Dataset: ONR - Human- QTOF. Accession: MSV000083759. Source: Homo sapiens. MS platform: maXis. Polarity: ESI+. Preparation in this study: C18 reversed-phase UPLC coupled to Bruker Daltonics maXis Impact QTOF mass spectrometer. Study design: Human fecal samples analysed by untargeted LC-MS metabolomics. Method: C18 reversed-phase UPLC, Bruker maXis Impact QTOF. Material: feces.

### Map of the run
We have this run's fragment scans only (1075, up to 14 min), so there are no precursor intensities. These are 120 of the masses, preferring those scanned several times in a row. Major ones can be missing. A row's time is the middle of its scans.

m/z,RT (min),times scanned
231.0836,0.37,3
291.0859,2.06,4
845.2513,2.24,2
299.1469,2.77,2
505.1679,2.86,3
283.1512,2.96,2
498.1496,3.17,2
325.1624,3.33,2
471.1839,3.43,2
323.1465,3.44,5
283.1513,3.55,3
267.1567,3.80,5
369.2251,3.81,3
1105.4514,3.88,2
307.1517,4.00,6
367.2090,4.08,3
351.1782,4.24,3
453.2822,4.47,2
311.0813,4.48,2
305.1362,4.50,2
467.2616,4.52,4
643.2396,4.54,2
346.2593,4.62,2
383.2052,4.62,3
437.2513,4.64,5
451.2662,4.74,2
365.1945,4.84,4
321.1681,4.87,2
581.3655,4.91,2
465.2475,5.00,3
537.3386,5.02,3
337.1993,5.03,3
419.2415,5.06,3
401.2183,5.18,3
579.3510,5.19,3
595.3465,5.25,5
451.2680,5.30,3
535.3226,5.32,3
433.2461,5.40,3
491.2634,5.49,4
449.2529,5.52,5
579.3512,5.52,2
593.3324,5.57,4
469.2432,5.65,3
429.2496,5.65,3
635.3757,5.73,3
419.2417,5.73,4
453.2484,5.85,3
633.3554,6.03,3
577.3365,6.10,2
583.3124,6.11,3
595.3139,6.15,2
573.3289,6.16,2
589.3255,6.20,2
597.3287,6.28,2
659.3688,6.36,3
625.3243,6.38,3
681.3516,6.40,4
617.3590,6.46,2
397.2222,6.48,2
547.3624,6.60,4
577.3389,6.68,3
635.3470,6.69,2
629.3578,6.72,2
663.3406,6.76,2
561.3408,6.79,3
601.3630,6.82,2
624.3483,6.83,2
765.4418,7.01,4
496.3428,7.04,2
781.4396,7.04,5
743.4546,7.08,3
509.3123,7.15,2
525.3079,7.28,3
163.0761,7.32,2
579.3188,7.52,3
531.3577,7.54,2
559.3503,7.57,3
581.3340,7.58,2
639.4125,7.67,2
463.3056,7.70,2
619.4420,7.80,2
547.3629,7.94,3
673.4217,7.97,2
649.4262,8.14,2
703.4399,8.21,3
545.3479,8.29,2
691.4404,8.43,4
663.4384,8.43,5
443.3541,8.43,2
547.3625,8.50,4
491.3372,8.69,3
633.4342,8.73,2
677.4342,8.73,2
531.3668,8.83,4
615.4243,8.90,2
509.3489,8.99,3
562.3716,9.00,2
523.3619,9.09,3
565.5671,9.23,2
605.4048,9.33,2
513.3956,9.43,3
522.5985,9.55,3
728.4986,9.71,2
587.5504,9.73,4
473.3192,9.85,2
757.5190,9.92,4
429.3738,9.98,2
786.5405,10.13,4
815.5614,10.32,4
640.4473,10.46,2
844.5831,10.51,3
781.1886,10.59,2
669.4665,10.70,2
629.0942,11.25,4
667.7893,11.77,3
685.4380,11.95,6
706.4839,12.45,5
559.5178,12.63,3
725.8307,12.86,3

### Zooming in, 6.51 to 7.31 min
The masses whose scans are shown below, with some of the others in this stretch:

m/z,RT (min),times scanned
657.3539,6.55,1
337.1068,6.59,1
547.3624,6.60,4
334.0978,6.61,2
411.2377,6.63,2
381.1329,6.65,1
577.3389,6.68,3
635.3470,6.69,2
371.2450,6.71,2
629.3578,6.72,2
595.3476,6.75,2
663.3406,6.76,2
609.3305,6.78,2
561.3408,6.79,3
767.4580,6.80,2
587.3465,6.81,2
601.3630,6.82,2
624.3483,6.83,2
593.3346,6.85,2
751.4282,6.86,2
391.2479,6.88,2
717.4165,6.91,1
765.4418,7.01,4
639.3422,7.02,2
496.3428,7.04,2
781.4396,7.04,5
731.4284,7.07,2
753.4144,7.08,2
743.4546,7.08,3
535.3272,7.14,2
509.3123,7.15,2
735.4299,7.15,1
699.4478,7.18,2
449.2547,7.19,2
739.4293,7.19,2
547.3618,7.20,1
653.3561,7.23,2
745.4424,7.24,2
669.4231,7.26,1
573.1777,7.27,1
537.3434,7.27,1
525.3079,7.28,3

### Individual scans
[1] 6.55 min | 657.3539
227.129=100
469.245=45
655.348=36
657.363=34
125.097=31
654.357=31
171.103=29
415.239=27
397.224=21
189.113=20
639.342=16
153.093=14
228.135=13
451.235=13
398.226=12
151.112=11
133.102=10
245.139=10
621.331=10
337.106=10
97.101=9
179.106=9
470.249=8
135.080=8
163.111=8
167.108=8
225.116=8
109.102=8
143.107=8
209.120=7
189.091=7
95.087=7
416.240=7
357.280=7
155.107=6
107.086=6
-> Mass differences fit H2O to 639.342, 2 H2O to 621.331. Fragments with one fitting formula: 109.102 C8H13+, 97.101 C7H13+. Candidate ion formulas, none certain: C32H53N2O12+, score 0.10.

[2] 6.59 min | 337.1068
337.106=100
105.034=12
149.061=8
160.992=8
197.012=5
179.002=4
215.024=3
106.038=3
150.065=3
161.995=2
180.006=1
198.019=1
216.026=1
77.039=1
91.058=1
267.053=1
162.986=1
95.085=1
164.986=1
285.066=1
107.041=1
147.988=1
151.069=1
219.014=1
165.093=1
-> Likely Diethylene glycol dibenzoate, O=C(OCCOCCOC(=O)c1ccccc1)c1ccccc1 (C18H18O5, [M+Na]+).

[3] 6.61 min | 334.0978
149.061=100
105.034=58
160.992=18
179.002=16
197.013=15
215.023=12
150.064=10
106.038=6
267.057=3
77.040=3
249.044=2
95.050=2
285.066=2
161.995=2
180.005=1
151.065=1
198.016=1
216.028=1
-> Unassigned.

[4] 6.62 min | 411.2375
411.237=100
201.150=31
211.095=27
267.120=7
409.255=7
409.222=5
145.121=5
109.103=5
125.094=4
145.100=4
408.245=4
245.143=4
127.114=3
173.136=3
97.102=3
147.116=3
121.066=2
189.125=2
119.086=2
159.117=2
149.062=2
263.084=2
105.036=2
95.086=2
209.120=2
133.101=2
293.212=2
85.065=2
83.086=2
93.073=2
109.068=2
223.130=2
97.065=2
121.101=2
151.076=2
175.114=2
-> Best ion formula, uncertain: C20H36NaO7+.
Annotated peaks:
m/z 83.086 C6H11+
m/z 85.065 C5H9O+
m/z 95.086 C7H11+
m/z 97.065 C6H9O+
m/z 97.102 C7H13+
m/z 109.103 C8H13+
m/z 119.086 C9H11+
m/z 121.066 C8H9O+
m/z 121.101 C9H13+
m/z 133.101 C10H13+
m/z 145.121 C8H17O2+
m/z 151.076 C9H11O2+
m/z 159.117 C12H15+
m/z 175.114 C12H15O+
m/z 201.150 C11H21O3+
m/z 223.130 C11H20NaO3+ (C9H16O4 lost)
m/z 267.120 C12H20NaO5+ (C8H16O2 lost)
m/z 411.237 C20H36NaO7+ (precursor)

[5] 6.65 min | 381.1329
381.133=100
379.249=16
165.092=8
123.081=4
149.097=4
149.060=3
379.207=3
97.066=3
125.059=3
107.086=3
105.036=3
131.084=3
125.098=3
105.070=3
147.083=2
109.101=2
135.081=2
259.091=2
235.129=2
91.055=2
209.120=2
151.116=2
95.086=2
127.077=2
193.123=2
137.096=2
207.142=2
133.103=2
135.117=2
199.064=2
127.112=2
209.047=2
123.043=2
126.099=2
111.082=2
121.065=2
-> Fragments with one fitting formula: 111.082 C7H11O+, 107.086 C8H11+, 95.086 C7H11+.

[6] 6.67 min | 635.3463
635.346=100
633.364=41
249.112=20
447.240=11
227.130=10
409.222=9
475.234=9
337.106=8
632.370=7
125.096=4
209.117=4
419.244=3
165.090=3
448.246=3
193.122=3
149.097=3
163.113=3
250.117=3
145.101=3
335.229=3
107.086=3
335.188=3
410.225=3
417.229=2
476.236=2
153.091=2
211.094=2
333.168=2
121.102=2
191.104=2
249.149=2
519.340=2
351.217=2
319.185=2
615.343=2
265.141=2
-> Fragments with one fitting formula: 121.102 C9H13+, 107.086 C8H11+.

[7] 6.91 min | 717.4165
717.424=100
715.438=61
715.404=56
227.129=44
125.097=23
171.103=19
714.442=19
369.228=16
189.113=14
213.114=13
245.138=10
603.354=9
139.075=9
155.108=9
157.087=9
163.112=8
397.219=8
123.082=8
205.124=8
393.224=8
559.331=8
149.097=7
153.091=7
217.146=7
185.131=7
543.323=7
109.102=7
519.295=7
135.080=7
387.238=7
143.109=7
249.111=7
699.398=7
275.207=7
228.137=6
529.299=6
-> Fragments with one fitting formula: 109.102 C8H13+.

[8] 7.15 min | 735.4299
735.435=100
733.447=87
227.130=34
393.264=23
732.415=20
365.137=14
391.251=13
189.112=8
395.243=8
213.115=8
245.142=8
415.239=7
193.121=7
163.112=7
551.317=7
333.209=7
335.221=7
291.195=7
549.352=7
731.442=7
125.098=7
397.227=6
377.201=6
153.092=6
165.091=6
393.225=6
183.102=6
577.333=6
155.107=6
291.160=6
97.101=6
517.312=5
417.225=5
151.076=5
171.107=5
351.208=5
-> Fragments with one fitting formula: 97.101 C7H13+.

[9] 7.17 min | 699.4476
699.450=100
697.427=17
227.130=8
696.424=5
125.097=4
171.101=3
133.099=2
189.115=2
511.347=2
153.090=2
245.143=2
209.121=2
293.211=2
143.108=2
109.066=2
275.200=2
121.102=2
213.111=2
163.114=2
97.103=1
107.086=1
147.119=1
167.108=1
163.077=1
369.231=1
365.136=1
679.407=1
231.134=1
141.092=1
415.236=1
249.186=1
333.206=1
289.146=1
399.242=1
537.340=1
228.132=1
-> Fragments with one fitting formula: 143.108 C8H15O2+, 97.103 C7H13+. Candidate ion formulas, none certain: C43H57F2N4O2+, score 0.16.

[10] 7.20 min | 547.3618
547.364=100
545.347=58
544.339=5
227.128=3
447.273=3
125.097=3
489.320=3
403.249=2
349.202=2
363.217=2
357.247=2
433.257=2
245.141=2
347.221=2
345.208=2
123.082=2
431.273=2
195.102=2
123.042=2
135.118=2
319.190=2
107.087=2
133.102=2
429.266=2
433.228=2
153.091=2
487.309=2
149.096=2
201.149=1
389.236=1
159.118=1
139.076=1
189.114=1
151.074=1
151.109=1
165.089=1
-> Candidate ion formulas, none certain: C32H51O7+, score 0.47.

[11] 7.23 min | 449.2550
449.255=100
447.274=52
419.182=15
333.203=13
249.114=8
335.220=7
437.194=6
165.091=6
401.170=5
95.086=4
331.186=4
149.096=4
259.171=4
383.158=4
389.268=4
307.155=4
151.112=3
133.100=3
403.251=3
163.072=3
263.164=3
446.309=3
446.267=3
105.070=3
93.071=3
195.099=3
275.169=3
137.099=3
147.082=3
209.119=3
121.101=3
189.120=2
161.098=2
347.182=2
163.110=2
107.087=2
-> Fragments with one fitting formula: 95.086 C7H11+, 93.071 C7H9+.

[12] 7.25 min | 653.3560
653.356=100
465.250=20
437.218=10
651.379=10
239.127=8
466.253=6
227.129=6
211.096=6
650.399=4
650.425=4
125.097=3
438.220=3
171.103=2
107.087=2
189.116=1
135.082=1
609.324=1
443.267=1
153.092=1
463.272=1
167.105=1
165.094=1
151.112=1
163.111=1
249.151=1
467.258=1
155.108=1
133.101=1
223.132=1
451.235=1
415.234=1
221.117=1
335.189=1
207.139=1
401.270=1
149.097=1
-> Best ion formula, uncertain: C32H54NaO12+. Estimated probability 0.57.
Annotated peaks:
m/z 107.087 C8H11+
m/z 133.101 C10H13+
m/z 135.082 C9H11O+
m/z 151.112 C10H15O+
m/z 153.092 C9H13O2+
m/z 155.108 C9H15O2+
m/z 171.103 C9H15O3+
m/z 227.129 C12H19O4+
m/z 249.151 C15H21O3+
m/z 335.189 C19H27O5+
m/z 443.267 C23H39O8+
m/z 653.356 C32H54NaO12+ (precursor)

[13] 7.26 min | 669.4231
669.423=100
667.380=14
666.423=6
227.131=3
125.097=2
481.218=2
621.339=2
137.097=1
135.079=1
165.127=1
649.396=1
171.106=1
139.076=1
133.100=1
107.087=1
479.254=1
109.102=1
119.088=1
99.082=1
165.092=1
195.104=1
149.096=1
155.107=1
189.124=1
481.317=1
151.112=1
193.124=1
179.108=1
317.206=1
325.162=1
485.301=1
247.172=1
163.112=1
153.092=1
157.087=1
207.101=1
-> Fragments with one fitting formula: 109.102 C8H13+, 107.087 C8H11+.

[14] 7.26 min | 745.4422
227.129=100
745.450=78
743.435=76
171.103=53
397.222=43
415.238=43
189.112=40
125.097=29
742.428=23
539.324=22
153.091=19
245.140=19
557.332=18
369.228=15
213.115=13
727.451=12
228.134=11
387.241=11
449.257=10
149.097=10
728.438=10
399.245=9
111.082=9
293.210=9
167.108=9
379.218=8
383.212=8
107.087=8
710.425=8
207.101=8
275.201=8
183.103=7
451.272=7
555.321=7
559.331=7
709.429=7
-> Fragments with one fitting formula: 107.087 C8H11+.

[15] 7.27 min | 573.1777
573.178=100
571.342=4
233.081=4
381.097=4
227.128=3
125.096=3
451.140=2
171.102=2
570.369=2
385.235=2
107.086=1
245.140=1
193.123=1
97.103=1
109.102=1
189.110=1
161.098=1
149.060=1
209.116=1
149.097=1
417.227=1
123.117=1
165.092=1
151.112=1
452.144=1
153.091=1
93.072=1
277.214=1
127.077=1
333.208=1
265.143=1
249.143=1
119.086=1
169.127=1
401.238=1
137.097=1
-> Best ion formula, uncertain: C30H30NaO10+. A better scan would help confirm this. Estimated probability 0.72.
Ranked candidates for C30H30O10 [M+Na]+:
O=C(OCCOCCOC(=O)c1ccccc1C(=O)OCCOCCOC(=O)c1ccccc1)c1ccccc1 (in silico): 0.13
none of these: 0.87
Annotated peaks:
m/z 93.072 C7H9+
m/z 107.086 C8H11+
m/z 109.102 C8H13+
m/z 119.086 C9H11+
m/z 123.117 C9H15+
m/z 137.097 C9H13O+
m/z 149.060 C9H9O2+
m/z 149.097 C10H13O+
m/z 151.112 C10H15O+
m/z 153.091 C9H13O2+
m/z 165.092 C10H13O2+
m/z 171.102 C9H15O3+
m/z 189.110 C9H17O4+
m/z 193.123 C12H17O2+
m/z 227.128 C12H19O4+
m/z 245.140 C12H21O5+
m/z 573.178 C30H30NaO10+ (precursor)

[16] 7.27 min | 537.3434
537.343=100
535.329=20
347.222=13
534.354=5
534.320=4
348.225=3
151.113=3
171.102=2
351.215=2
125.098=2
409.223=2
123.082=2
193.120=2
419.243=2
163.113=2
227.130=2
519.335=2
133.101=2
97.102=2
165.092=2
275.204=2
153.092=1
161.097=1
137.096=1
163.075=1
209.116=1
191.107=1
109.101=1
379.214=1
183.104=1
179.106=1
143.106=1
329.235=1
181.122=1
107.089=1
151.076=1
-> Candidate ion formulas, none certain: C30H49O8+, score 0.81; C31H45N4O4+, score 0.13. The first would be C30H48O8 as [M+H]+. Assuming C30H49O8+: fragments: 519.335 C30H47O7+, 419.243 C24H35O6+, 409.223 C22H33O7+, 379.214 C21H31O6+, 351.215 C20H31O5+, 347.222 C21H31O4+, 329.235 C18H33O5+, 227.130 C12H19O4+, 209.116 C12H17O3+, 193.120 C12H17O2+, 191.107 C12H15O2+, 183.104 C10H15O3+, 181.122 C11H17O2+, 179.106 C11H15O2+, 171.102 C9H15O3+, 165.092 C10H13O2+, 163.113 C11H15O+, 163.075 C10H11O2+, 161.097 C11H13O+, 153.092 C9H13O2+, 151.113 C10H15O+, 151.076 C9H11O2+, 143.106 C8H15O2+, 137.096 C9H13O+, 133.101 C10H13+, 123.082 C8H11O+, 109.101 C8H13+, 97.102 C7H13+.

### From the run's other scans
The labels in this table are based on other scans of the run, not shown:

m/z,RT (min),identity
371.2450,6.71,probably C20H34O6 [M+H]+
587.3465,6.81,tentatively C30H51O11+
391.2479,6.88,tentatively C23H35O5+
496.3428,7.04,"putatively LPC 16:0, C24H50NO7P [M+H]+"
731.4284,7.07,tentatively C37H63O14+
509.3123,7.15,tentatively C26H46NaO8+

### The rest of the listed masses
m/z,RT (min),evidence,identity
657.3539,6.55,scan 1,not assigned
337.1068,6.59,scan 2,"likely Diethylene glycol dibenzoate, C18H18O5 [M+Na]+, usually a lab contaminant"
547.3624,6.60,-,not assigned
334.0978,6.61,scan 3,not assigned
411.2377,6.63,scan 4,tentatively C20H36NaO7+
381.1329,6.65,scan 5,not assigned
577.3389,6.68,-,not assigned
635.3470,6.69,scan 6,not assigned
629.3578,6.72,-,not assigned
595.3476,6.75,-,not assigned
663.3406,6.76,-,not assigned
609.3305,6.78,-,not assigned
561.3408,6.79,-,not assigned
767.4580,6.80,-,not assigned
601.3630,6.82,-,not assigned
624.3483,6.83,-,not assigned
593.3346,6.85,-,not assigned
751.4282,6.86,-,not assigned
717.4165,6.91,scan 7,not assigned
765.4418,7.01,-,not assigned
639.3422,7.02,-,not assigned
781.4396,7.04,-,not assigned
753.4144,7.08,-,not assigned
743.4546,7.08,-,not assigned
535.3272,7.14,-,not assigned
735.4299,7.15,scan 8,not assigned
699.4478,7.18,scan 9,not assigned
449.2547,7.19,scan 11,not assigned
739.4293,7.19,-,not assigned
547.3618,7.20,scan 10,not assigned
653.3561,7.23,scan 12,tentatively C32H54NaO12+
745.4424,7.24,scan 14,not assigned
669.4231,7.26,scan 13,not assigned
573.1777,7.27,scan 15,tentatively C30H30NaO10+
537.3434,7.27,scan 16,not assigned
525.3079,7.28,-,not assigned